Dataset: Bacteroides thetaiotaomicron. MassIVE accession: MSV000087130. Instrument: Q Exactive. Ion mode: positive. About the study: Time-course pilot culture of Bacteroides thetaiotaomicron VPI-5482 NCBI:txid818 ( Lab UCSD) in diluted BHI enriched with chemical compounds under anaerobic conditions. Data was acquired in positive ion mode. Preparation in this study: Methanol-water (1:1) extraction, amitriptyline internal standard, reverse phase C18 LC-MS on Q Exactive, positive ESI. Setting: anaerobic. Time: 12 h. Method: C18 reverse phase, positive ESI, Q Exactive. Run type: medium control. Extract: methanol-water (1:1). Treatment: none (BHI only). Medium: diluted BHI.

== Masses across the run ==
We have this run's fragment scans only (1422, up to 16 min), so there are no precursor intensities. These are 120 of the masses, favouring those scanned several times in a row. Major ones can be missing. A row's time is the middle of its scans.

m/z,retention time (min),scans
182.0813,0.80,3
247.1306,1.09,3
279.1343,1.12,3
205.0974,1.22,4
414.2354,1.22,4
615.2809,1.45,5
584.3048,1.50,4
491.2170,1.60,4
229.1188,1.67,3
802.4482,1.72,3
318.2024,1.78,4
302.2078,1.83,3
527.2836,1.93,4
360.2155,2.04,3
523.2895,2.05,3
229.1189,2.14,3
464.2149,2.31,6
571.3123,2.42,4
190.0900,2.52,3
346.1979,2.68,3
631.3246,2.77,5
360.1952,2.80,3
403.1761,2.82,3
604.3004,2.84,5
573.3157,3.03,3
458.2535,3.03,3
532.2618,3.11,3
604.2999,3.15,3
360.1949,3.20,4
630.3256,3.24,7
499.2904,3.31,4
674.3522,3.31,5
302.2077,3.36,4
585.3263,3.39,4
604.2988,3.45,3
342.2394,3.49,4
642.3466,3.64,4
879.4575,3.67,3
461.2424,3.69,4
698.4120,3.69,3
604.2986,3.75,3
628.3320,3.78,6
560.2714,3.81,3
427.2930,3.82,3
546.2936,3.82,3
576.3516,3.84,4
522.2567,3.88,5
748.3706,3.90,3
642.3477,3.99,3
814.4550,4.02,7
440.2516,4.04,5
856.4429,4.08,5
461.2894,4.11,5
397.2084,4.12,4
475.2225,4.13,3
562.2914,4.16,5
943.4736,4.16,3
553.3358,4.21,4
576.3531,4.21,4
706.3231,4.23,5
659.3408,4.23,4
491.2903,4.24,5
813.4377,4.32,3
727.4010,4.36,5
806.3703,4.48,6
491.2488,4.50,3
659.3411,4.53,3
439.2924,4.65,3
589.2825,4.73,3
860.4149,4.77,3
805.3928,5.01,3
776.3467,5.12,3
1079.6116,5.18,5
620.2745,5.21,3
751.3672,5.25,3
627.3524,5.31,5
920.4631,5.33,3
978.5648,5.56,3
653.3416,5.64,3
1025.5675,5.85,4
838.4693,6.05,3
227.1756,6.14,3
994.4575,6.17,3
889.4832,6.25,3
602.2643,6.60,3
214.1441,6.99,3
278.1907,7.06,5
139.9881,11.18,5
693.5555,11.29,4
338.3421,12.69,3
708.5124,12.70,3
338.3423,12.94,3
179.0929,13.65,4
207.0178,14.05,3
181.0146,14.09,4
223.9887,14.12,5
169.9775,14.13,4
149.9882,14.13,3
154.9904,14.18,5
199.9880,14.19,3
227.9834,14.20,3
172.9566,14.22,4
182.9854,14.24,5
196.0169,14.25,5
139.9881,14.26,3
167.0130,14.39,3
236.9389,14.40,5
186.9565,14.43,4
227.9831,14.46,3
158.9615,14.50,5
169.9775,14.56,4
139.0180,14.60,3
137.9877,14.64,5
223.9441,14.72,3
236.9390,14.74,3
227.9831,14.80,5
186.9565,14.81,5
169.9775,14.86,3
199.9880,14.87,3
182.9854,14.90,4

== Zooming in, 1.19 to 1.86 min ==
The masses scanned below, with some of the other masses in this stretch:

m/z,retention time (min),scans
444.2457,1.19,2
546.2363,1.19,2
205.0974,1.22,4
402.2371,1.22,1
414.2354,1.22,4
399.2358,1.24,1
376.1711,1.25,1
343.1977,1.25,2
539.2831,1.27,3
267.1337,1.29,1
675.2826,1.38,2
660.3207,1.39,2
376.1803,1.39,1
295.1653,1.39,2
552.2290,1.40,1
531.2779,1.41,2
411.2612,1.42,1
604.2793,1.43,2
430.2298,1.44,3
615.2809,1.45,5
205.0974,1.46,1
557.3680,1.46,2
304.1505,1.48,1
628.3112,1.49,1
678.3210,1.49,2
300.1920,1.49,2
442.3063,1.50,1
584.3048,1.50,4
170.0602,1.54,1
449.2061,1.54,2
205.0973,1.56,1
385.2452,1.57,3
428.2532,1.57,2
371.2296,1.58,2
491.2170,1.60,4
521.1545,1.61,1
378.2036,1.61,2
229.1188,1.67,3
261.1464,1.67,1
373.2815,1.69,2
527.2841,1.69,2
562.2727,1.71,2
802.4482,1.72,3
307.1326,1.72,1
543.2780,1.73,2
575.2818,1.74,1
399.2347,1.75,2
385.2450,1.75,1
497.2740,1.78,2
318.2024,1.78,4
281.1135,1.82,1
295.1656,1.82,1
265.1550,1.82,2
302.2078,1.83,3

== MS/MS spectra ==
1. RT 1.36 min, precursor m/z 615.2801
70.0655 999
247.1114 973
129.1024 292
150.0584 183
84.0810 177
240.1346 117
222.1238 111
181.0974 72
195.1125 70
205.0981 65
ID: C26H43N6O9S+; most likely C26H42N6O9S as [M+H]+. No structure assigned. Estimated probability 0.97. Class: Polypeptides.
Candidates for C26H42N6O9S [M+H]+, with the chance of each: CSCCC(NC(=O)C1CCCN1C(=O)C(CCC(=O)O)NC(=O)C(CCCCN)NC(=O)C1CCC(=O)N1)C(=O)O (in silico): 0.21; none of these: 0.79
Peaks: 70.0655 C4H8N+; 84.0810 C5H10N+; 129.1024 C6H13N2O+; 150.0584 C5H12NO2S+; 181.0974 C9H13N2O2+; 195.1125 C10H15N2O2+; 205.0981 C11H13N2O2+; 222.1238 C11H16N3O2+; 240.1346 C11H18N3O3+

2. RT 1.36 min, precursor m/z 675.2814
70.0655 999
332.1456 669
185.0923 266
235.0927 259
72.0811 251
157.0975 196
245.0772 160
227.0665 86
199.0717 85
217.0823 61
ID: Ion formula C27H43N6O14+; adduct and structure open. Estimated probability 0.92.
Peaks: 70.0655 C4H8N+; 72.0811 C4H10N+; 157.0975 C7H13N2O2+; 185.0923 C8H13N2O3+; 199.0717 C8H11N2O4+; 217.0823 C8H13N2O5+; 227.0665 C9H11N2O5+; 235.0927 C8H15N2O6+; 245.0772 C9H13N2O6+; 332.1456 C13H22N3O7+

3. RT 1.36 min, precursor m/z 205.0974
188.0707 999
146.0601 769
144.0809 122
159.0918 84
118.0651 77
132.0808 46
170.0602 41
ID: Tryptophan, C11H12N2O2, [M+H]+, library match (level 2). SMILES NC(Cc1c[nH]c2ccccc12)C(=O)O Alternative with the same formula: O=C(O)CNCc1c[nH]c2ccccc12.
Peaks: 118.0651 C8H8N+ (loss of C3H5NO2); 132.0808 C9H10N+ (loss of C2H3NO2); 144.0809 C10H10N+ (loss of CH3NO2); 146.0601 C9H8NO+ (loss of C2H5NO); 159.0918 C10H11N2+ (loss of CH2O2); 170.0602 C11H8NO+ (loss of H2O + NH3); 188.0707 C11H10NO2+ (loss of NH3)

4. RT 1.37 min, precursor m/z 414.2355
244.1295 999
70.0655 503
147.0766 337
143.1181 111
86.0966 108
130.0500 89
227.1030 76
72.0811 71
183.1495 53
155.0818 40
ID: C18H32N5O6+; most likely C18H31N5O6 as [M+H]+. No structure assigned. Estimated probability 1.00.
Candidates for C18H31N5O6 [M+H]+, with the chance of each: CC(C)CC(NC(=O)CN)C(=O)N1CCCC1C(=O)NC(CCC(N)=O)C(=O)O (in silico): 0.06; CCC(C)C(NC(=O)CN)C(=O)N1CCCC1C(=O)NC(CCC(N)=O)C(=O)O (in silico): 0.05; none of these: 0.89
Peaks: 70.0655 C4H8N+; 72.0811 C4H10N+; 86.0966 C5H12N+; 130.0500 C5H8NO3+; 143.1181 C7H15N2O+; 147.0766 C5H11N2O3+; 155.0818 C7H11N2O2+; 183.1495 C10H19N2O+; 227.1030 C10H15N2O4+; 244.1295 C10H18N3O4+

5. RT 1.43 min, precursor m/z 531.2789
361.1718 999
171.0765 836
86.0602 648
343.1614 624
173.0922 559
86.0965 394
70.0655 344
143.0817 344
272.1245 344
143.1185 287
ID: C22H39N6O9+; most likely C22H38N6O9 as [M+H]+. No structure assigned. Estimated probability 0.97.
Peaks: 70.0655 C4H8N+; 86.0602 C4H8NO+; 86.0965 C5H12N+; 143.0817 C6H11N2O2+; 143.1185 C7H15N2O+; 171.0765 C7H11N2O3+; 173.0922 C7H13N2O3+; 272.1245 C11H18N3O5+; 343.1614 C14H23N4O6+; 361.1718 C14H25N4O7+

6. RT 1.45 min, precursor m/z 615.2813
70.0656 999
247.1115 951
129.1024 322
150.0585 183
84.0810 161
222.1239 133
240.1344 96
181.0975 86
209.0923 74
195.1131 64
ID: C26H43N6O9S+; most likely C26H42N6O9S as [M+H]+. No structure assigned. Estimated probability 0.97. Class: Polypeptides.
Candidates for C26H42N6O9S [M+H]+, with the chance of each: CSCCC(NC(=O)C1CCCN1C(=O)C(CCC(=O)O)NC(=O)C(CCCCN)NC(=O)C1CCC(=O)N1)C(=O)O (in silico): 0.21; none of these: 0.79
Peaks: 70.0656 C4H8N+; 84.0810 C5H10N+; 129.1024 C6H13N2O+; 150.0585 C5H12NO2S+; 181.0975 C9H13N2O2+; 195.1131 C10H15N2O2+; 209.0923 C10H13N2O3+; 222.1239 C11H16N3O2+; 240.1344 C11H18N3O3+

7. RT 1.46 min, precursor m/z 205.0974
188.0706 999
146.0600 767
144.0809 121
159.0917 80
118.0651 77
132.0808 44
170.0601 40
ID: Putatively Tryptophan (C11H12N2O2, [M+H]+): NC(Cc1c[nH]c2ccccc12)C(=O)O Could also be O=C(O)CNCc1c[nH]c2ccccc12.
Peaks: 118.0651 C8H8N+ (loss of C3H5NO2); 132.0808 C9H10N+ (loss of C2H3NO2); 144.0809 C10H10N+ (loss of CH3NO2); 146.0600 C9H8NO+ (loss of C2H5NO); 159.0917 C10H11N2+ (loss of CH2O2); 170.0601 C11H8NO+ (loss of H2O + NH3); 188.0706 C11H10NO2+ (loss of NH3)

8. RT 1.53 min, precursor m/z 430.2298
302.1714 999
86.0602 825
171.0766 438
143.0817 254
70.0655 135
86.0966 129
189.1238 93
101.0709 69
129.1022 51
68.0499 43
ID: C18H32N5O7+; most likely C18H31N5O7 as [M+H]+. No structure assigned. Estimated probability 0.99. Class: Carboxylic acids and derivatives.
Peaks: 68.0499 C4H6N+; 70.0655 C4H8N+; 86.0602 C4H8NO+; 86.0966 C5H12N+; 101.0709 C4H9N2O+; 129.1022 C6H13N2O+; 143.0817 C6H11N2O2+; 171.0766 C7H11N2O3+; 189.1238 C8H17N2O3+; 302.1714 C13H24N3O5+

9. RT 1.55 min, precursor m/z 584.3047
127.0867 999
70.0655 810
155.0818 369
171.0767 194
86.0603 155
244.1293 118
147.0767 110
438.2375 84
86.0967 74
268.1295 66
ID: C25H42N7O9+; most likely C25H41N7O9 as [M+H]+. No structure assigned. Estimated probability 0.99.
Candidates for C25H41N7O9 [M+H]+, with the chance of each: CC(C)CC(NC(=O)CNC(=O)C1CC(O)CN1C(=O)C1CCCN1C(=O)CN)C(=O)NC(CCC(N)=O)C(=O)O (in silico): 0.08; CCC(C)C(NC(=O)CNC(=O)C1CC(O)CN1C(=O)C1CCCN1C(=O)CN)C(=O)NC(CCC(N)=O)C(=O)O (in silico): 0.04; none of these: 0.88
Peaks: 70.0655 C4H8N+; 86.0603 C4H8NO+; 86.0967 C5H12N+; 127.0867 C6H11N2O+; 147.0767 C5H11N2O3+; 155.0818 C7H11N2O2+; 171.0767 C7H11N2O3+; 244.1293 C10H18N3O4+; 268.1295 C12H18N3O4+

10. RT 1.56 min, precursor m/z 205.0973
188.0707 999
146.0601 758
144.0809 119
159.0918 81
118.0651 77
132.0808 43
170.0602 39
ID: C11H12N2O2, seen as [M+H]+. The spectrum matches Tryptophan, C(N)(Cc1c[nH]c2ccccc12)C(=O)O (MSI level 2). The isomer O=C(O)CNCc1c[nH]c2ccccc12 fits about as well.
Peaks: 118.0651 C8H8N+ (loss of C3H5NO2); 132.0808 C9H10N+ (loss of C2H3NO2); 144.0809 C10H10N+ (loss of CH3NO2); 146.0601 C9H8NO+ (loss of C2H5NO); 159.0918 C10H11N2+ (loss of CH2O2); 170.0602 C11H8NO+ (loss of H2O + NH3); 188.0707 C11H10NO2+ (loss of NH3)

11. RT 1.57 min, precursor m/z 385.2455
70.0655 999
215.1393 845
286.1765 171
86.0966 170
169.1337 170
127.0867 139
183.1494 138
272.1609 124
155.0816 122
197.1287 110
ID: C18H33N4O5+; most likely C18H32N4O5 as [M+H]+. No structure assigned. Estimated probability 0.98.
Peaks: 70.0655 C4H8N+; 86.0966 C5H12N+; 127.0867 C6H11N2O+; 155.0816 C7H11N2O2+; 169.1337 C9H17N2O+; 183.1494 C10H19N2O+; 197.1287 C10H17N2O2+; 215.1393 C10H19N2O3+; 272.1609 C12H22N3O4+; 286.1765 C13H24N3O4+ (loss of C5H9NO)

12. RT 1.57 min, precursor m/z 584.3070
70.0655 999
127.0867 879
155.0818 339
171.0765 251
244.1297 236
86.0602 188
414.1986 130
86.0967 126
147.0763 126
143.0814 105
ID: C25H42N7O9+; most likely C25H41N7O9 as [M+H]+. No structure assigned. Estimated probability 0.99.
Candidates for C25H41N7O9 [M+H]+, with the chance of each: CC(C)CC(NC(=O)CNC(=O)C1CC(O)CN1C(=O)C1CCCN1C(=O)CN)C(=O)NC(CCC(N)=O)C(=O)O (in silico): 0.08; CCC(C)C(NC(=O)CNC(=O)C1CC(O)CN1C(=O)C1CCCN1C(=O)CN)C(=O)NC(CCC(N)=O)C(=O)O (in silico): 0.04; none of these: 0.88
Peaks: 70.0655 C4H8N+; 86.0602 C4H8NO+; 86.0967 C5H12N+; 127.0867 C6H11N2O+; 143.0814 C6H11N2O2+; 147.0763 C5H11N2O3+; 155.0818 C7H11N2O2+; 171.0765 C7H11N2O3+; 244.1297 C10H18N3O4+; 414.1986 C17H28N5O7+

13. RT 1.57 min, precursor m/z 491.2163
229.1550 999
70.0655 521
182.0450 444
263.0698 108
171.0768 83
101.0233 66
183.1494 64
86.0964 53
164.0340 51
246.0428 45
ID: Ion formula C20H35N4O8S+; adduct and structure open. Estimated probability 1.00. Class: Polypeptides.
Peaks: 70.0655 C4H8N+; 86.0964 C5H12N+; 101.0233 C4H5O3+; 164.0340 C8H6NO3+; 171.0768 C7H11N2O3+; 182.0450 C8H8NO4+; 183.1494 C10H19N2O+; 229.1550 C11H21N2O3+; 246.0428 C9H12NO5S+

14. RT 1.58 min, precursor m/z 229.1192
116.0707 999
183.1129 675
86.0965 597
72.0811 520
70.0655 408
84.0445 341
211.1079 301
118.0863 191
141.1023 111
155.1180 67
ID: Ion formula C10H17N2O4+; adduct and structure open. May be an in-source fragment. Estimated probability 1.00.
Peaks: 70.0655 C4H8N+; 72.0811 C4H10N+; 84.0445 C4H6NO+; 86.0965 C5H12N+; 116.0707 C5H10NO2+; 118.0863 C5H12NO2+; 141.1023 C7H13N2O+ (loss of C3H4O3); 155.1180 C8H15N2O+ (loss of C2H2O3); 183.1129 C9H15N2O2+ (loss of CH2O2); 211.1079 C10H15N2O3+ (loss of H2O)

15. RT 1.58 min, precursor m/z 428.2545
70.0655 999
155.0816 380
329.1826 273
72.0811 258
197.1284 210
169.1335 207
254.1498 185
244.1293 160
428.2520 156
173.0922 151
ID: Level 4: C24H33N3O4 | [M+H]+.
Peaks: 70.0655 C4H8N+; 72.0811 C4H10N+; 155.0816 C7H11N2O2+; 169.1335 C9H17N2O+; 173.0922 C7H13N2O3+; 197.1284 C10H17N2O2+; 244.1293 C10H18N3O4+; 254.1498 C12H20N3O3+; 428.2520 precursor

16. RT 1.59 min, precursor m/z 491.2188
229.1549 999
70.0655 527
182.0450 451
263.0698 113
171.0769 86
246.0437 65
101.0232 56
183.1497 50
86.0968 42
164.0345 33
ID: Ion formula C20H35N4O8S+; adduct and structure open. Estimated probability 1.00.
Peaks: 70.0655 C4H8N+; 86.0968 C5H12N+; 101.0232 C4H5O3+; 171.0769 C7H11N2O3+; 182.0450 C8H8NO4+; 183.1497 C10H19N2O+; 229.1549 C11H21N2O3+; 246.0437 C9H12NO5S+

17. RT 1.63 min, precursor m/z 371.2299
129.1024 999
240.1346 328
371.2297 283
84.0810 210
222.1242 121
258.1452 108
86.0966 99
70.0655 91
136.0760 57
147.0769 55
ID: Ion formula C17H31N4O5+; adduct and structure open. Estimated probability 1.00.
Candidates, with the chance of each: Glu-Lys-Leu, CC(C)CC(NC(=O)C(CCCCN)NC(=O)C(N)CCC(=O)O)C(=O)O as [M+H-H2O]+: 0.06; CC(C)CC(NC(=O)C(CCCCN)NC(=O)C1CCC(=O)N1)C(=O)O as [M+H]+ (in silico): 0.04; Glu-Lys-Ile, CCC(C)C(NC(=O)C(CCCCN)NC(=O)C(N)CCC(=O)O)C(=O)O as [M+H-H2O]+: 0.04; none of these: 0.86
Peaks: 70.0655 C4H8N+; 84.0810 C5H10N+; 86.0966 C5H12N+; 129.1024 C6H13N2O+; 136.0760 C8H10NO+; 147.0769 C5H11N2O3+; 222.1242 C11H16N3O2+; 240.1346 C11H18N3O3+; 258.1452 C11H20N3O4+; 371.2297 precursor

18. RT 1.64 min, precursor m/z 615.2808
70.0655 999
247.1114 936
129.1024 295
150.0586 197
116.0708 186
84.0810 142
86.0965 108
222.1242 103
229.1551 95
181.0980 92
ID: C26H43N6O9S+; most likely C26H42N6O9S as [M+H]+. No structure assigned. Estimated probability 0.94.
Candidates for C26H42N6O9S [M+H]+, with the chance of each: CSCCC(NC(=O)C1CCCN1C(=O)C(CCC(=O)O)NC(=O)C(CCCCN)NC(=O)C1CCC(=O)N1)C(=O)O (in silico): 0.21; none of these: 0.79
Peaks: 70.0655 C4H8N+; 84.0810 C5H10N+; 86.0965 C5H12N+; 116.0708 C5H10NO2+; 129.1024 C6H13N2O+; 150.0586 C5H12NO2S+; 181.0980 C9H13N2O2+; 222.1242 C11H16N3O2+; 229.1551 C11H21N2O3+

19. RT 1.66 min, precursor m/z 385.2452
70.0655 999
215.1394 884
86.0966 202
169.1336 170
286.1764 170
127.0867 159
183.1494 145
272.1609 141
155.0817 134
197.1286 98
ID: C18H33N4O5+; most likely C18H32N4O5 as [M+H]+. No structure assigned. Estimated probability 0.98. Class: Polypeptides.
Peaks: 70.0655 C4H8N+; 86.0966 C5H12N+; 127.0867 C6H11N2O+; 155.0817 C7H11N2O2+; 169.1336 C9H17N2O+; 183.1494 C10H19N2O+; 197.1286 C10H17N2O2+; 215.1394 C10H19N2O3+; 272.1609 C12H22N3O4+; 286.1764 C13H24N3O4+ (loss of C5H9NO)

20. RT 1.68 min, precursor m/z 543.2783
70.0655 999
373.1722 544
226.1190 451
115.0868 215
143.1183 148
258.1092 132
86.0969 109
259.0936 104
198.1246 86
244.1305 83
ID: C23H39N6O9+; most likely C23H38N6O9 as [M+H]+. No structure assigned. Estimated probability 1.00.
Candidates for C23H38N6O9 [M+H]+, with the chance of each: CCC(C)C(NC(=O)CN)C(=O)N1CCCC1C(=O)NC(CCC(N)=O)C(=O)NC(CCC(=O)O)C(=O)O (in silico): 0.10; CC(C)CC(NC(=O)CN)C(=O)N1CCCC1C(=O)NC(CCC(N)=O)C(=O)NC(CCC(=O)O)C(=O)O (in silico): 0.07; none of these: 0.83
Peaks: 70.0655 C4H8N+; 86.0969 C5H12N+; 115.0868 C5H11N2O+; 143.1183 C7H15N2O+; 198.1246 C9H16N3O2+; 226.1190 C10H16N3O3+; 258.1092 C10H16N3O5+; 373.1722 C15H25N4O7+

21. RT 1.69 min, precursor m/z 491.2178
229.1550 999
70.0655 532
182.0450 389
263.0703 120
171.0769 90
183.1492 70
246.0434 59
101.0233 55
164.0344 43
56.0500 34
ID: Ion formula C20H35N4O8S+; adduct and structure open. Estimated probability 1.00.
Peaks: 70.0655 C4H8N+; 101.0233 C4H5O3+; 164.0344 C8H6NO3+; 171.0769 C7H11N2O3+; 182.0450 C8H8NO4+; 183.1492 C10H19N2O+; 229.1550 C11H21N2O3+; 246.0434 C9H12NO5S+

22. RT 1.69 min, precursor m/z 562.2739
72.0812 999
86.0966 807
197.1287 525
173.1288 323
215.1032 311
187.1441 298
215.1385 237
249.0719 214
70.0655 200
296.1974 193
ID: C23H40N5O11+; most likely C23H39N5O11 as [M+H]+. No structure assigned. Estimated probability 0.99.
Candidates for C23H39N5O11 [M+H]+, with the chance of each: CCC(C)C(N)C(=O)NC(C(=O)NC(C(=O)NC(CC(=O)O)C(=O)NC(CC(=O)O)C(=O)O)C(C)C)C(C)O (in silico): 0.17; none of these: 0.83
Peaks: 70.0655 C4H8N+; 72.0812 C4H10N+; 86.0966 C5H12N+; 173.1288 C8H17N2O2+; 187.1441 C9H19N2O2+; 197.1287 C10H17N2O2+; 215.1032 C9H15N2O4+; 215.1385 C10H19N2O3+; 249.0719 C8H13N2O7+; 296.1974 C15H26N3O3+

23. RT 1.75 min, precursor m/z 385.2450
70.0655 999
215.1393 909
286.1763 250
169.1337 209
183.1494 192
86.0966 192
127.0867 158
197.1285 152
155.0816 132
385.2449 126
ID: C18H33N4O5+; most likely C18H32N4O5 as [M+H]+. No structure assigned. Estimated probability 0.98.
Peaks: 70.0655 C4H8N+; 86.0966 C5H12N+; 127.0867 C6H11N2O+; 155.0816 C7H11N2O2+; 169.1337 C9H17N2O+; 183.1494 C10H19N2O+; 197.1285 C10H17N2O2+; 215.1393 C10H19N2O3+; 286.1763 C13H24N3O4+ (loss of C5H9NO); 385.2449 precursor

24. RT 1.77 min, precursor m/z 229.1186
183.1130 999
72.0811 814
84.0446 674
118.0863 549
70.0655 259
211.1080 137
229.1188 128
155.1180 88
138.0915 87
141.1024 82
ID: Ion formula C10H17N2O4+; adduct and structure open. Estimated probability 1.00. Class: Carboxylic acids and derivatives. May be an in-source fragment.
Peaks: 70.0655 C4H8N+; 72.0811 C4H10N+; 84.0446 C4H6NO+; 118.0863 C5H12NO2+; 138.0915 C8H12NO+ (loss of C2H5NO3); 141.1024 C7H13N2O+ (loss of C3H4O3); 155.1180 C8H15N2O+ (loss of C2H2O3); 183.1130 C9H15N2O2+ (loss of CH2O2); 211.1080 C10H15N2O3+ (loss of H2O); 229.1188 precursor

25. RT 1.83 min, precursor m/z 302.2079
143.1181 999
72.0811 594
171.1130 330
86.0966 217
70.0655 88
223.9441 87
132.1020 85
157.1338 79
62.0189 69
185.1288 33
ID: C14H28N3O4+; most likely C14H27N3O4 as [M+H]+. No structure assigned. Estimated probability 0.99.
Candidates for C14H27N3O4 [M+H]+, with the chance of each: Ala-Val-Ile, CCC(C)C(NC(=O)C(NC(=O)C(C)N)C(C)C)C(=O)O: 0.18; Ala-Val-Leu, CC(C)CC(NC(=O)C(NC(=O)C(C)N)C(C)C)C(=O)O: 0.12; none of these: 0.70
Peaks: 70.0655 C4H8N+; 72.0811 C4H10N+; 86.0966 C5H12N+; 132.1020 C6H14NO2+; 143.1181 C7H15N2O+; 157.1338 C8H17N2O+; 171.1130 C8H15N2O2+

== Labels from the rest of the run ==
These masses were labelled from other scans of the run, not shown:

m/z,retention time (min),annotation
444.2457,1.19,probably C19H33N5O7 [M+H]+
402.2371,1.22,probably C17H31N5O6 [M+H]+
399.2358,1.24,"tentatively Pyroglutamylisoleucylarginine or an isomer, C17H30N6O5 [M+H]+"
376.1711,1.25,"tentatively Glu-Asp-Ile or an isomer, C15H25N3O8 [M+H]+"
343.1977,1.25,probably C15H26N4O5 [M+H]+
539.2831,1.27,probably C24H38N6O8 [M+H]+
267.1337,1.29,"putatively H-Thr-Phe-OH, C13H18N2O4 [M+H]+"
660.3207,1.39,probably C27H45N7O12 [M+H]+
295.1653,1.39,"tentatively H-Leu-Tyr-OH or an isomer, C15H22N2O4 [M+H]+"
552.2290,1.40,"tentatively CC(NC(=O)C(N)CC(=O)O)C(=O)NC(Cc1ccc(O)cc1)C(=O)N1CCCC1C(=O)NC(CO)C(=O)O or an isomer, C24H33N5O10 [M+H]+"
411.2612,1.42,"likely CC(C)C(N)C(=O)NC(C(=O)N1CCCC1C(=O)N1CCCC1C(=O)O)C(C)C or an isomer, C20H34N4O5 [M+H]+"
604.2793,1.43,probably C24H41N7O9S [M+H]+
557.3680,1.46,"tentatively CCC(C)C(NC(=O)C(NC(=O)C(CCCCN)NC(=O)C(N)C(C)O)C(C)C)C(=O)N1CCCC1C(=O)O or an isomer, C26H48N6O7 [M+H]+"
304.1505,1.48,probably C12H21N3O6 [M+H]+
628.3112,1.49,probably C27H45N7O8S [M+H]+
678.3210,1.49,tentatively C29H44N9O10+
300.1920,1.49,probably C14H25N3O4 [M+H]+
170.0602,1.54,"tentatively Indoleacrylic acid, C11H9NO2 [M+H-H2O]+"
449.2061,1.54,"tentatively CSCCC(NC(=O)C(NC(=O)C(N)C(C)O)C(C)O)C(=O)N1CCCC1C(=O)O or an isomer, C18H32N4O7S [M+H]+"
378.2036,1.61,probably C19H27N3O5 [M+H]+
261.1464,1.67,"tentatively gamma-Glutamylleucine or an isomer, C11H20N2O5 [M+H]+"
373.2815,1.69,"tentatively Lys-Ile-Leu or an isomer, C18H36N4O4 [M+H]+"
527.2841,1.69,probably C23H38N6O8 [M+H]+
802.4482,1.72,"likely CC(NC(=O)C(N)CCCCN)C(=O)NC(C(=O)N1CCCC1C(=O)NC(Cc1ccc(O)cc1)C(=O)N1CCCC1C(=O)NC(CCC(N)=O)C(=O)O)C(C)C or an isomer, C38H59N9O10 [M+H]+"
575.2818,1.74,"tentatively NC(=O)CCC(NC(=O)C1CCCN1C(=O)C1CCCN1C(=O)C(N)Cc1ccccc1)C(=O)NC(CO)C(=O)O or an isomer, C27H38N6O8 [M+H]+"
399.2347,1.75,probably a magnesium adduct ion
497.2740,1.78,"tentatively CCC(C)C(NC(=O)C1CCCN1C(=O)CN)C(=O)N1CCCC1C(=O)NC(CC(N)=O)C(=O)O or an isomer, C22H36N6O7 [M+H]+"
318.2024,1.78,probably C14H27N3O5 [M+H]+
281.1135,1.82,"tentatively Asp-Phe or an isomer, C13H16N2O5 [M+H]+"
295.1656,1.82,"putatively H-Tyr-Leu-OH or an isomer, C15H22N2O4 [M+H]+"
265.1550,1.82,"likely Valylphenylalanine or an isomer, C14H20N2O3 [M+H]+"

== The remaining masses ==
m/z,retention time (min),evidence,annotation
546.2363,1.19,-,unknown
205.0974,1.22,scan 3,"putatively Tryptophan or an isomer, C11H12N2O2 [M+H]+"
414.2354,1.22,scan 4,probably C18H31N5O6 [M+H]+
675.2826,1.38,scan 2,C27H43N6O14+
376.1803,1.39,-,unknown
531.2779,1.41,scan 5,probably C22H38N6O9 [M+H]+
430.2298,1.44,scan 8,probably C18H31N5O7 [M+H]+
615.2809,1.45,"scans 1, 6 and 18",probably C26H42N6O9S [M+H]+
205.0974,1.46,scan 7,"putatively Tryptophan or an isomer, C11H12N2O2 [M+H]+"
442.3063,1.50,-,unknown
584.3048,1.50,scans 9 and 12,probably C25H41N7O9 [M+H]+
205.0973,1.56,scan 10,"putatively Tryptophan or an isomer, C11H12N2O2 [M+H]+"
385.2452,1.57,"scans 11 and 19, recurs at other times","probably C18H32N4O5 [M+H]+ (perhaps background, or a peak's tail)"
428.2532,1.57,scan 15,probably C24H33N3O4 [M+H]+
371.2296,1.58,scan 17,C17H31N4O5+
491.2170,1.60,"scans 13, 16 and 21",C20H35N4O8S+
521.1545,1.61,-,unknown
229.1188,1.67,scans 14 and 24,C10H17N2O4+
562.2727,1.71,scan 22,probably C23H39N5O11 [M+H]+
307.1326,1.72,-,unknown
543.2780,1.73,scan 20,probably C23H38N6O9 [M+H]+
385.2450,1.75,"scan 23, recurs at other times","probably C18H32N4O5 [M+H]+ (perhaps background, or a peak's tail)"
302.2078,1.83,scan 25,probably C14H27N3O4 [M+H]+